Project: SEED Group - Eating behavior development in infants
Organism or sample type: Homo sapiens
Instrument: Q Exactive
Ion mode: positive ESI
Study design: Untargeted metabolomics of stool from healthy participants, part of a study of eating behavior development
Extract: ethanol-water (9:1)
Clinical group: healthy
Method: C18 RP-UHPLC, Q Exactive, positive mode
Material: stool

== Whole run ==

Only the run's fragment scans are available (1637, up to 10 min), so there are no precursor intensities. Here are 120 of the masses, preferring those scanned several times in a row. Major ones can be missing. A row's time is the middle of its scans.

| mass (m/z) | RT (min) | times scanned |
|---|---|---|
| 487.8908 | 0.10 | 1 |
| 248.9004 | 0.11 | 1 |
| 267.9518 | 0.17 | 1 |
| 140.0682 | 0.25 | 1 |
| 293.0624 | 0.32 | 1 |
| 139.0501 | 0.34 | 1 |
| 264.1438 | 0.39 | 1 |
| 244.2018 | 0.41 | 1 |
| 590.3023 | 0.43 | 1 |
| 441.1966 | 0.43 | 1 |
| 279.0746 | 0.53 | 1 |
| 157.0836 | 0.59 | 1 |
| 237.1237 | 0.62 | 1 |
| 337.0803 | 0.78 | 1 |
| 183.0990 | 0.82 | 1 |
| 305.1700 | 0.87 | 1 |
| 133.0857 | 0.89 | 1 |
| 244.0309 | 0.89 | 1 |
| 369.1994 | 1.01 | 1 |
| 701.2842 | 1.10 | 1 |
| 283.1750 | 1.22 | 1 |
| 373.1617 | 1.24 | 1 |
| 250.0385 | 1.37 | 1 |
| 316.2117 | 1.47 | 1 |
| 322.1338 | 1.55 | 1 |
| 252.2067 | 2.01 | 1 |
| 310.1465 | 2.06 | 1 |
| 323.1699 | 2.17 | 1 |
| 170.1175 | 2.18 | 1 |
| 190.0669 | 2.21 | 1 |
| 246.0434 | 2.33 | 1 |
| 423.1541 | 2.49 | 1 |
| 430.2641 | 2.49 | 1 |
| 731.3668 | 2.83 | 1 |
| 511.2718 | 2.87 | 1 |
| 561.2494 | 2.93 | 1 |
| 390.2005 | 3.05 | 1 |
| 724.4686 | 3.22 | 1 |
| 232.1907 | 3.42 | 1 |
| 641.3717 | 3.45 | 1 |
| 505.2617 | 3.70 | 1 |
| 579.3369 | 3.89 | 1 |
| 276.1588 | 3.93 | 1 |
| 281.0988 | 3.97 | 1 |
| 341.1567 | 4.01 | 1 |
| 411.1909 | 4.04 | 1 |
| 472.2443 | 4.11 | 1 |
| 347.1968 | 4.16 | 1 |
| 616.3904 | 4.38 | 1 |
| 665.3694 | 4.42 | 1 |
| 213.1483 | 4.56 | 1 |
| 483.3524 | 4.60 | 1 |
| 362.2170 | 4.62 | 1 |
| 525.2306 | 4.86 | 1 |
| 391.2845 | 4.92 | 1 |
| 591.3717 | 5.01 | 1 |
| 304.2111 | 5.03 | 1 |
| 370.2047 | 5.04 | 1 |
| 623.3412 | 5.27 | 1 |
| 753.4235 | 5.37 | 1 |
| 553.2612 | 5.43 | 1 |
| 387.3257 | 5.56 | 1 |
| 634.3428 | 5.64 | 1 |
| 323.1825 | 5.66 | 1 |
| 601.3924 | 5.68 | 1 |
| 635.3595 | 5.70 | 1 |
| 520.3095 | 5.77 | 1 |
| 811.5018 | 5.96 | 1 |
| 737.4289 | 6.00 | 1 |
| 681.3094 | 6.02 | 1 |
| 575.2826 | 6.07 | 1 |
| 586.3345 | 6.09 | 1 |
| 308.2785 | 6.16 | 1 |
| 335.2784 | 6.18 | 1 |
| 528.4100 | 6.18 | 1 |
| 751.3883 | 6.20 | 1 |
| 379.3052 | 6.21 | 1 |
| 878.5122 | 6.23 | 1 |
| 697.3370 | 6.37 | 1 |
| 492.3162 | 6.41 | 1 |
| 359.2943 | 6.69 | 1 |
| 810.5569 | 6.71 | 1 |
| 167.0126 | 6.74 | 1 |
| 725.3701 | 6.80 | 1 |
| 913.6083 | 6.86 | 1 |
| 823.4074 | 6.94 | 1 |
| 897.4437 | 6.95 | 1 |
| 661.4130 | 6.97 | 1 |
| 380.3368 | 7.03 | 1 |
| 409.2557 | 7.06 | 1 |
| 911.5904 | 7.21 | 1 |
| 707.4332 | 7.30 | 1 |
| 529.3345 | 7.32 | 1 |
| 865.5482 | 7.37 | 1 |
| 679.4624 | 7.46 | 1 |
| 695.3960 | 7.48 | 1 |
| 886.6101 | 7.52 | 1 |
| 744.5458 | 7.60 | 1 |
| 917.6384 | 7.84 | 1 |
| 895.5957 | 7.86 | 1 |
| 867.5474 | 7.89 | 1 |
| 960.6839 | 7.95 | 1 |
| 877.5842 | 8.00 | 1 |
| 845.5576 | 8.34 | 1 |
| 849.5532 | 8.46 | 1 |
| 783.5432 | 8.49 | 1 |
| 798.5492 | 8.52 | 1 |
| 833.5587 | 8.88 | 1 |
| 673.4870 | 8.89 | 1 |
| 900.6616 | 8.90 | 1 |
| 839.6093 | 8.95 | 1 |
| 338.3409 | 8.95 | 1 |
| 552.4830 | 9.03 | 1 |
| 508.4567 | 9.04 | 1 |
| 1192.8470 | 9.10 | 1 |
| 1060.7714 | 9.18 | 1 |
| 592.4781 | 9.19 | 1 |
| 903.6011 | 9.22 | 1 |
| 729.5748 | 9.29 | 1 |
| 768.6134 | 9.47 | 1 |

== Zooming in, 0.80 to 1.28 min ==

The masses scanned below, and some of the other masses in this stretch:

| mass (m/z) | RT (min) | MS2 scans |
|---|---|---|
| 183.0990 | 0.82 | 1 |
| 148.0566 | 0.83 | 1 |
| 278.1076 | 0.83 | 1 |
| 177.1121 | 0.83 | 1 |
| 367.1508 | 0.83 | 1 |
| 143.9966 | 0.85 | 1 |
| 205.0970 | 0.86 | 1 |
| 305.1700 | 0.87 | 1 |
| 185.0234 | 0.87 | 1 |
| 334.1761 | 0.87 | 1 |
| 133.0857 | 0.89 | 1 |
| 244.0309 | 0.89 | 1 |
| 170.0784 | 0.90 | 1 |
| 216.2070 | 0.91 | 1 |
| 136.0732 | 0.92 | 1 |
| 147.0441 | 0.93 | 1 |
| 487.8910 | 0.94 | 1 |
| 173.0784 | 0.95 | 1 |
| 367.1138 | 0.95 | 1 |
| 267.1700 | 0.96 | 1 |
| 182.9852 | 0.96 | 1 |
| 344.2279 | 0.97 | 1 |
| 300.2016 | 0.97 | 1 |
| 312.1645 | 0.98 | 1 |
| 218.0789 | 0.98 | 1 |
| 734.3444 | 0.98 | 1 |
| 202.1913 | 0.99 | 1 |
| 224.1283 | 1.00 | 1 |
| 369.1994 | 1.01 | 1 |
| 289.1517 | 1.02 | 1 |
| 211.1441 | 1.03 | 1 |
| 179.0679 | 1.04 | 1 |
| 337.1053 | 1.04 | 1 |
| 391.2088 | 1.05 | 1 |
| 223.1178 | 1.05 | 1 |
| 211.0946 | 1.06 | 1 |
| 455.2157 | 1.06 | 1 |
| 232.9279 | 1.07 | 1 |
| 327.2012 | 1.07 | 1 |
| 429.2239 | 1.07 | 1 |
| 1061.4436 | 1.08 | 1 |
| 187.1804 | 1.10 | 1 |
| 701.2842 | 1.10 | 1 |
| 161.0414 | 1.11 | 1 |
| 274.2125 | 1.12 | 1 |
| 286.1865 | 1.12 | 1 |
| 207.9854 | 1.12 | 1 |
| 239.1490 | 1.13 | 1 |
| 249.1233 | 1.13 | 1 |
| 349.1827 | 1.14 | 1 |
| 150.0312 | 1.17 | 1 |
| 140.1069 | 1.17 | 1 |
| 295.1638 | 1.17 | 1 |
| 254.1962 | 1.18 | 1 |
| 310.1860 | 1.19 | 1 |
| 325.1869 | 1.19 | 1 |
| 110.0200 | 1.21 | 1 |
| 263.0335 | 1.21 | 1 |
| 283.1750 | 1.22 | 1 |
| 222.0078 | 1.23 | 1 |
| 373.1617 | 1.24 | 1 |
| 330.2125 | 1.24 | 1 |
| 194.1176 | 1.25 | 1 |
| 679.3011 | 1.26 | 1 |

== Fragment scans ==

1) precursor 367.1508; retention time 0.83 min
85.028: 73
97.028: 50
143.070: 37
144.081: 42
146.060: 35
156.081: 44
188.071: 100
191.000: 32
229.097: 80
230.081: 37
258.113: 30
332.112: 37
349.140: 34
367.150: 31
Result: C17H23N2O7+; most likely C17H22N2O7 as [M+H]+. No structure assigned. Confidence 0.78.
Fragment ions:
- 85.028: C4H5O2+
- 97.028: C5H5O2+
- 143.070: C7H11O3+
- 144.081: C10H10N+
- 146.060: C9H8NO+
- 156.081: C11H10N+
- 188.071: C11H10NO2+
- 229.097: C13H13N2O2+
- 230.081: C13H12NO3+
- 258.113: C15H16NO3+
- 332.112: C17H18NO6+ loss of H2O + NH3
- 349.140: C17H21N2O6+ loss of H2O
- 367.150: precursor
Candidates for C17H22N2O7 [M+H]+, with the chance of each:
- 1-beta-D-Glucopyranosyl-L-tryptophan, NC(Cc1cn(C2OC(CO)C(O)C(O)C2O)c2ccccc12)C(=O)O, p=0.14
- not listed, p=0.86

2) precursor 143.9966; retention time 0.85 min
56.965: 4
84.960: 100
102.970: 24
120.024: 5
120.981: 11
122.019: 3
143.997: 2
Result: Reads as inorganic or metal-containing ion. Confidence 0.80.

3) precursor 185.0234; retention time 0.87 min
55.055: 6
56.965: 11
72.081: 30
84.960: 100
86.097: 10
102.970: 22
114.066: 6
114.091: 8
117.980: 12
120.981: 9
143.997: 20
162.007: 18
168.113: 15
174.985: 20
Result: Likely calcium adduct ion: CaC5H9N2O3+. This scan alone may not settle the call. Confidence 0.91.

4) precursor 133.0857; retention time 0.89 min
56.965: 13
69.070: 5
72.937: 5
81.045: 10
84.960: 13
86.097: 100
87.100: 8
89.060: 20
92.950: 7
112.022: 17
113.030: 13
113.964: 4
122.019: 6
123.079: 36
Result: Fragments with one fitting formula: 89.060 C4H9O2+, 69.070 C5H9+. Possible markers: 89.060 (polyethylene glycol unit).

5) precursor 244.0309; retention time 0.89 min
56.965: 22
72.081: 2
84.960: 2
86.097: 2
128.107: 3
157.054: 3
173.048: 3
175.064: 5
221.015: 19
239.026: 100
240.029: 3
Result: Likely calcium adduct ion: CaC8H14NO3S+. Confidence 0.66.

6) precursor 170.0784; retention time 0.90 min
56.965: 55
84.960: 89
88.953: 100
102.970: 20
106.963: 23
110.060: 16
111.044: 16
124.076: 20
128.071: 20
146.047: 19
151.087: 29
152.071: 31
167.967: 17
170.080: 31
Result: Best ion formula, uncertain: C6H13NNaO3+. This ion alone may not settle the call. Much of the strong signal is not assigned to this ion.

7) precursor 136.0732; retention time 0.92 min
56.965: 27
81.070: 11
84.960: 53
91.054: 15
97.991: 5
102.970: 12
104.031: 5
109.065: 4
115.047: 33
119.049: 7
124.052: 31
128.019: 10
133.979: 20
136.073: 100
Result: The ion is C6H11NNaO+. This ion alone may not settle the call. Much of the strong signal is not assigned to this ion.

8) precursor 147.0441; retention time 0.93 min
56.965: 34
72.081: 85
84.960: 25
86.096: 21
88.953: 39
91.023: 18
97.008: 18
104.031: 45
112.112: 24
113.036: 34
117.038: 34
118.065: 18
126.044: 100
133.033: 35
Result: Fragments with one fitting formula: 72.081 C4H10N+.

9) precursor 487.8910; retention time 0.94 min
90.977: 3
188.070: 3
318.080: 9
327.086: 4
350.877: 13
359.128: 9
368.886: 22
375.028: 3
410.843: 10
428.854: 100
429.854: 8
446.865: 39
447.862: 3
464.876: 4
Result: Reads as inorganic or metal-containing ion. Confidence 0.80.

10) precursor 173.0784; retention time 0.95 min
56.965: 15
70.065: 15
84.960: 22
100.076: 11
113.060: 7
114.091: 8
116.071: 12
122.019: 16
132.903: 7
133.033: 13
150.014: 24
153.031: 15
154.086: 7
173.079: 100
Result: Fragments with one fitting formula: 116.071 C5H10NO2+, 100.076 C5H10NO+, 70.065 C4H8N+. Possible markers: 70.065 (proline immonium).

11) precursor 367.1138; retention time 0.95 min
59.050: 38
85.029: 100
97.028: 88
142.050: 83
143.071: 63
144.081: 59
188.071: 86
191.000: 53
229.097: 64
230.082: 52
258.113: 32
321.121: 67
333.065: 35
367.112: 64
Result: Formula candidates: C16H19N2O8+ 0.61; C17H23N2O3S2+ 0.23. If right, neutral C16H18N2O8, [M+H]+. Assuming C16H19N2O8+: peaks explained: 258.113 C15H16NO3+, 230.082 C13H12NO3+, 229.097 C13H13N2O2+, 188.071 C11H10NO2+, 144.081 C10H10N+, 143.071 C7H11O3+, 142.050 C6H8NO3+, 97.028 C5H5O2+, 85.029 C4H5O2+, 59.050 C3H7O+.

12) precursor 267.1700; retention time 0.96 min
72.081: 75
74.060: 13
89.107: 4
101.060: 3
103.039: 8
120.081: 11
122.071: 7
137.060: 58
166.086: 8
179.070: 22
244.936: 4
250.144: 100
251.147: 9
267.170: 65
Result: Likely COc1cc(CCC(=O)NCCCCN)ccc1O (C14H22N2O3, [M+H]+). Confidence 0.75. Class: Phenols.
Fragment ions:
- 72.081: C4H10N+ from *CCCCN
- 74.060: C3H8NO+
- 103.039: C4H7O3+
- 120.081: C8H10N+
- 137.060: C8H9O2+ from *Cc1ccc(O)c(OC)c1
- 166.086: C9H12NO2+
- 179.070: C10H11O3+ from *C(=O)CCc1ccc(O)c(OC)c1
- 250.144: C14H20NO3+ loss of NH3
- 267.170: precursor
Candidates for C14H22N2O3 [M+H]+, with the chance of each:
- COc1cc(CCC(=O)NCCCCN)ccc1O, p=0.75
- not listed, p=0.25

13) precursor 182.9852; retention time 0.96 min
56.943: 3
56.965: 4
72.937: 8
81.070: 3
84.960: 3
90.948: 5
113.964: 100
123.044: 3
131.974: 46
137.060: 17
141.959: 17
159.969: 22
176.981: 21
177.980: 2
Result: Reads as inorganic or metal-containing ion. Confidence 0.80.

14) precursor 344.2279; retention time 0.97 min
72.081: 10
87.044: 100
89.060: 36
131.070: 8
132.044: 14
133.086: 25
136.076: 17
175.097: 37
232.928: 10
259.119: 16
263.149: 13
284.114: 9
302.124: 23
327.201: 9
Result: [M+NH4]+ of C14H30O8; best candidate, uncertain: heptaethylene glycol, OCCOCCOCCOCCOCCOCCOCCO. Confidence 0.58. Class: Organooxygen compounds.
Fragment ions:
- 87.044: C4H7O2+
- 89.060: C4H9O2+
- 131.070: C6H11O3+
- 175.097: C8H15O4+
- 263.149: C12H23O6+
- 327.201: C14H31O8+ loss of NH3
Candidates for C14H30O8 [M+NH4]+, with the chance of each:
- heptaethylene glycol, OCCOCCOCCOCCOCCOCCOCCO, p=0.58
- not listed, p=0.42

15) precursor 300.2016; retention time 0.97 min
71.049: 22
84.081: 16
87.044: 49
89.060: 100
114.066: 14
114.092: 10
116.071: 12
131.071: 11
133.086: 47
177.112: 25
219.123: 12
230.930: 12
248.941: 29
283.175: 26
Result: Likely Hexaethylene glycol, OCCOCCOCCOCCOCCOCCO (C12H26O7, [M+NH4]+). Confidence 0.78.
Fragment ions:
- 71.049: C4H7O+
- 87.044: C4H7O2+
- 89.060: C4H9O2+ from *CCOCCO
- 131.071: C6H11O3+
- 219.123: C10H19O5+
- 283.175: C12H27O7+ loss of NH3
Candidates for C12H26O7 [M+NH4]+, with the chance of each:
- Hexaethylene glycol, OCCOCCOCCOCCOCCOCCO, p=0.78
- CCOC(O)COCCOCCOCCOCCO, p=0.06
- not listed, p=0.16

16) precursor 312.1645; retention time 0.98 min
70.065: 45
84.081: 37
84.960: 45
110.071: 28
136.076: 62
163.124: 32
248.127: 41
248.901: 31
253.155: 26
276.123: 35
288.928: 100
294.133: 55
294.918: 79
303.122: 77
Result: Best ion formula, uncertain: C12H26NO8+. This spectrum alone may not be enough to confirm it.

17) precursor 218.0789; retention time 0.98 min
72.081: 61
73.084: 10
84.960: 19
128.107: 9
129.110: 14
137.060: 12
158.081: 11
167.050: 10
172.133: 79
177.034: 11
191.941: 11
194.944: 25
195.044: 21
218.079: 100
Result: The ion is C10H13NNaO3+. This ion alone may not settle the call.

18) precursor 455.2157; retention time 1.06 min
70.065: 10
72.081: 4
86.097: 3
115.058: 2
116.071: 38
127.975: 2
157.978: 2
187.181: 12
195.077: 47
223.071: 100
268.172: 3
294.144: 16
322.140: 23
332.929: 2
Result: Fragments with one fitting formula: 116.071 C5H10NO2+, 70.065 C4H8N+.

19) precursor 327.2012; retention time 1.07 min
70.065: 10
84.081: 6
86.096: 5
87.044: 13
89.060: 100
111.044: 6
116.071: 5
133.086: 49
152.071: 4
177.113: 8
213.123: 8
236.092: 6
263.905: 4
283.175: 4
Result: [M+H]+ of C14H30O8: heptaethylene glycol, OCCOCCOCCOCCOCCOCCOCCO, or an isomer much like it. Confidence 0.93. Class: Organooxygen compounds.
Fragment ions:
- 87.044: C4H7O2+
- 89.060: C4H9O2+
- 111.044: C6H7O2+
- 177.113: C8H17O4+
- 283.175: C12H27O7+ loss of C2H4O
Candidates for C14H30O8 [M+H]+, with the chance of each:
- heptaethylene glycol, OCCOCCOCCOCCOCCOCCOCCO, p=0.47
- not listed, p=0.53

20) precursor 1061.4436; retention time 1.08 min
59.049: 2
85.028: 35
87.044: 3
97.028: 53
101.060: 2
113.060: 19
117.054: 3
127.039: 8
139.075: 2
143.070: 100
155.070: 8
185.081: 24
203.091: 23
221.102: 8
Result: Fragments with one fitting formula: 155.070 C8H11O3+, 143.070 C7H11O3+, 127.039 C6H7O3+, 113.060 C6H9O2+, 97.028 C5H5O2+, 85.028 C4H5O2+.

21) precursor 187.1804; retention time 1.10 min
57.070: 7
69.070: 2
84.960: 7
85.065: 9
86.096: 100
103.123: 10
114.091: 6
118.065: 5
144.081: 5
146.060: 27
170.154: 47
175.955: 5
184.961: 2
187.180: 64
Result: C10H23N2O+; most likely C10H22N2O as [M+H]+. No structure assigned. Confidence 0.99. Class: Carboximidic acids and derivatives.
Fragment ions:
- 57.070: C4H9+
- 85.065: C5H9O+
- 86.096: C5H12N+
- 103.123: C5H15N2+ loss of C5H8O
- 114.091: C6H12NO+ loss of C4H11N
- 170.154: C10H20NO+ loss of NH3
- 187.180: precursor
Candidates for C10H22N2O [M+H]+, with the chance of each:
- C5:0 Cadaverine, CCCCC(=O)NCCCCCN (in silico), p=0.08
- N-(5-aminopentyl)-3-methylbutanamide, CC(C)CC(=O)NCCCCCN (in silico), p=0.04
- not listed, p=0.88

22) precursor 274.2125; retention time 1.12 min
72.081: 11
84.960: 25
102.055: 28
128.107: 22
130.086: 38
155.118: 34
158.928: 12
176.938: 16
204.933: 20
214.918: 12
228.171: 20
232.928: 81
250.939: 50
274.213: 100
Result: Best ion formula, uncertain: C13H28N3O3+. This spectrum alone may not be enough to confirm it.

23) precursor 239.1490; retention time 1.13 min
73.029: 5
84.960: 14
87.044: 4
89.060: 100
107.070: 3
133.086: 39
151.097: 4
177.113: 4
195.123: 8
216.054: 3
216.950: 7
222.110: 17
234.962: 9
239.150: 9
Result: The ion is C10H23O6+. Confidence 1.00. Class: Organooxygen compounds.
Fragment ions:
- 73.029: C3H5O2+
- 89.060: C4H9O2+
- 195.123: C8H19O5+ loss of C2H4O
- 239.150: precursor

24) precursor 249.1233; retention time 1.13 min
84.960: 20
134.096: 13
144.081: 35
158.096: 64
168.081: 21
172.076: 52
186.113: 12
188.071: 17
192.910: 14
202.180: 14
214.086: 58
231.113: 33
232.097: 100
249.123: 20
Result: C13H17N2O3+; most likely C13H16N2O3 as [M+H]+. No structure assigned. Confidence 0.77.
Fragment ions:
- 134.096: C9H12N+
- 144.081: C10H10N+
- 158.096: C11H12N+ loss of C2H5NO3
- 168.081: C12H10N+
- 172.076: C11H10NO+ loss of C2H7NO2
- 188.071: C11H10NO2+ loss of C2H7NO
- 214.086: C13H12NO2+ loss of H2O + NH3
- 231.113: C13H15N2O2+ loss of H2O
- 232.097: C13H14NO3+ loss of NH3
- 249.123: precursor
Candidates for C13H16N2O3 [M+H]+, with the chance of each:
- 2-amino-3-[2-(2-hydroxyethyl)-1H-indol-3-yl]propanoic acid, NC(Cc1c(CCO)[nH]c2ccccc12)C(=O)O, p=0.19
- NC(CC12OCCC1Nc1ccccc12)C(=O)O, p=0.03
- NC(CC12CCOC1Nc1ccccc12)C(=O)O, p=0.03
- not listed, p=0.75

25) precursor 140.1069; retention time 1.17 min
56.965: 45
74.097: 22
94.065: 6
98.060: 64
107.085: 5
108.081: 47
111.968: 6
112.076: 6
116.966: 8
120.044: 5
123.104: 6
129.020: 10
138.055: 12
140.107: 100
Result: C8H14NO+; most likely C8H13NO as [M+H]+. No structure assigned. Confidence 0.93.
Fragment ions:
- 74.097: C4H12N+ loss of C4H2O
- 94.065: C6H8N+ loss of C2H6O
- 98.060: C5H8NO+ loss of C3H6
- 108.081: C7H10N+ loss of CH4O
- 112.076: C6H10NO+ loss of C2H4
- 140.107: precursor

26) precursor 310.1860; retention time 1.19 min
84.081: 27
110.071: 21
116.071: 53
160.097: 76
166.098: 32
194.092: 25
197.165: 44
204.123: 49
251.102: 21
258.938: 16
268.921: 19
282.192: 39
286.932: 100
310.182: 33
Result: Best ion formula, uncertain: C13H28NO7+. This scan alone may not settle the call. Confidence 0.81.
Fragment ions:
- 84.081: C5H10N+
- 116.071: C5H10NO2+
- 160.097: C7H14NO3+
- 166.098: C10H14O2+•
- 204.123: C9H18NO4+
- 282.192: C12H28NO6+ loss of CO
- 310.182: precursor

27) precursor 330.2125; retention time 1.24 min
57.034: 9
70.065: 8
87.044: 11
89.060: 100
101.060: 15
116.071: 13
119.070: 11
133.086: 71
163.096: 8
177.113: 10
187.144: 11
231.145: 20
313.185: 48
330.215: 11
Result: C13H32NO8+; most likely C13H28O8 as [M+NH4]+. No structure assigned. Confidence 0.91. Class: Glycerolipids.
Fragment ions:
- 57.034: C3H5O+
- 87.044: C4H7O2+
- 89.060: C4H9O2+
- 101.060: C5H9O2+
- 119.070: C5H11O3+
- 163.096: C7H15O4+
- 177.113: C8H17O4+
- 313.185: C13H29O8+ loss of NH3
- 330.215: precursor
Candidates for C13H28O8 [M+NH4]+, with the chance of each:
- OCCOCCOCCOCC(O)COCCOCCO (in silico), p=0.07
- OCCOCCOCCOCCOCC(O)COCCO (in silico), p=0.04
- pentaerythritol ethoxylate (3/4 EO/OH), OCCOCC(COCCO)(COCCO)COCCO, p=0.03
- not listed, p=0.86

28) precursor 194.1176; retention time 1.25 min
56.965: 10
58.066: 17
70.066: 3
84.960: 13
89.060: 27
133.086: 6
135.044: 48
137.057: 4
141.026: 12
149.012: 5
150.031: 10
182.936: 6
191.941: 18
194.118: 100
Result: The ion is C11H16NO2+. Confidence 0.99.
Fragment ions:
- 58.066: C3H8N+
- 70.066: C4H8N+
- 135.044: C8H7O2+ loss of C3H9N
- 194.118: precursor
Candidates for C11H16NO2 [M]+, with the chance of each:
- (4-carboxyphenyl)methyl-trimethylazanium, C[N+](C)(C)Cc1ccc(C(=O)O)cc1, p=0.26
- not listed, p=0.74

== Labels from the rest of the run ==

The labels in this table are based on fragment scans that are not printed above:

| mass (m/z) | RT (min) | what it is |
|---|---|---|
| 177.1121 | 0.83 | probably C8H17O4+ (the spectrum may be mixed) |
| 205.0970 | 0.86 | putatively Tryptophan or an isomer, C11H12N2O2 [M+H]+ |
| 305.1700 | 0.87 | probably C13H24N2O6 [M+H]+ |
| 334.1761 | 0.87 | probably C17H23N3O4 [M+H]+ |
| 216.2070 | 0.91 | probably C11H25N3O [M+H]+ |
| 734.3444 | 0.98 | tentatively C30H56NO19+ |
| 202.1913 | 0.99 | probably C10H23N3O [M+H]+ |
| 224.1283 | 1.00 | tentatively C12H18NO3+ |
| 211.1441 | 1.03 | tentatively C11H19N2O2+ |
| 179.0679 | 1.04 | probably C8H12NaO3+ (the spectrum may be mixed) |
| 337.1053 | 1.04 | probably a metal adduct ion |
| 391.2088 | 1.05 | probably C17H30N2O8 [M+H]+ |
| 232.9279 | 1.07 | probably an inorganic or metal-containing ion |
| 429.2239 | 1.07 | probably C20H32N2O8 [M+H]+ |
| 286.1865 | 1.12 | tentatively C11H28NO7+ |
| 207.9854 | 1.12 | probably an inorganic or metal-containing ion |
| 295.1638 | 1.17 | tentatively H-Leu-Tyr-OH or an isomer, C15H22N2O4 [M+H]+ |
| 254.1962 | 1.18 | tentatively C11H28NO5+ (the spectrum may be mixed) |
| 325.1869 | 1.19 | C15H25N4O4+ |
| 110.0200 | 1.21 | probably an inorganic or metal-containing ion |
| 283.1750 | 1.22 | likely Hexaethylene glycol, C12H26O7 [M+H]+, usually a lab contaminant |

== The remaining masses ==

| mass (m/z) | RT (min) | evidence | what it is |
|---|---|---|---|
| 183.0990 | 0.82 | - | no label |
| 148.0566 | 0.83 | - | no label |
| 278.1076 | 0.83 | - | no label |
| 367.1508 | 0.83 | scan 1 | probably C17H22N2O7 [M+H]+ |
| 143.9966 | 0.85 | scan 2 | probably an inorganic or metal-containing ion |
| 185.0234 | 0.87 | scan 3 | probably a calcium adduct ion |
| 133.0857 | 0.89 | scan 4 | no label |
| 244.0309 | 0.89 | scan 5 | probably a calcium adduct ion |
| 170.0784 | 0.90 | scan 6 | tentatively C6H13NNaO3+ (the spectrum may be mixed) |
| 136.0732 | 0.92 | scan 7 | probably C6H11NNaO+ (the spectrum may be mixed) |
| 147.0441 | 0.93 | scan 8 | no label |
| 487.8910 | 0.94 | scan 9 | probably an inorganic or metal-containing ion |
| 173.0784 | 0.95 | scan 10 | no label |
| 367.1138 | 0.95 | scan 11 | no label |
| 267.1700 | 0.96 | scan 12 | likely COc1cc(CCC(=O)NCCCCN)ccc1O, C14H22N2O3 [M+H]+ |
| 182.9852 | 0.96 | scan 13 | probably an inorganic or metal-containing ion |
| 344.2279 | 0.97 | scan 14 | tentatively heptaethylene glycol, C14H30O8 [M+NH4]+, usually a lab contaminant |
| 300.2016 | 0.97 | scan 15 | likely Hexaethylene glycol, C12H26O7 [M+NH4]+, usually a lab contaminant |
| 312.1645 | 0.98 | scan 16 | tentatively C12H26NO8+ |
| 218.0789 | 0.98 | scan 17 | probably C10H13NNaO3+ |
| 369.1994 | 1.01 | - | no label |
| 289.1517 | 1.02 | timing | probably [M+Na]+ of the molecule that gives 267.1700 (likely COc1cc(CCC(=O)NCCCCN)ccc1O) |
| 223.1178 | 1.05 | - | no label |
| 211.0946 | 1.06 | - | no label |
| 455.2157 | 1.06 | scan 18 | no label |
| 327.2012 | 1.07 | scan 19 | heptaethylene glycol or an isomer, C14H30O8 [M+H]+, usually a lab contaminant |
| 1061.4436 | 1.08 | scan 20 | no label |
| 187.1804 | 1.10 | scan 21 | probably C10H22N2O [M+H]+ |
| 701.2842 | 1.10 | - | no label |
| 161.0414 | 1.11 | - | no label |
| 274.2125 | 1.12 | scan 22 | tentatively C13H28N3O3+ |
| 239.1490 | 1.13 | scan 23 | C10H23O6+ |
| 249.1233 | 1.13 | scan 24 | probably C13H16N2O3 [M+H]+ |
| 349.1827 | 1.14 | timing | probably [M+Na]+ of the molecule that gives 327.2012 (heptaethylene glycol or an isomer), usually a lab contaminant |
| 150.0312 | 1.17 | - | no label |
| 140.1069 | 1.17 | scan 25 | probably C8H13NO [M+H]+ |
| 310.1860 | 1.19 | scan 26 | tentatively C13H28NO7+ |
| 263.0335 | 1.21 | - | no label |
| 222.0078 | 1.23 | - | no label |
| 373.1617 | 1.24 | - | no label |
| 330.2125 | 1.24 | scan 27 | probably C13H28O8 [M+NH4]+ |
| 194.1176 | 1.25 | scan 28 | C11H16NO2+ |
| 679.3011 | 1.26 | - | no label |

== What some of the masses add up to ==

- At 0.96 min, 2 masses probably come from one molecule, likely COc1cc(CCC(=O)NCCCCN)ccc1O (C14H22N2O3): 267.1700 [M+H]+ and 289.1517 [M+Na]+.
- At 1.07 min, 2 masses probably come from one molecule, heptaethylene glycol or an isomer (C14H30O8), usually a lab contaminant: 327.2012 [M+H]+ and 349.1827 [M+Na]+.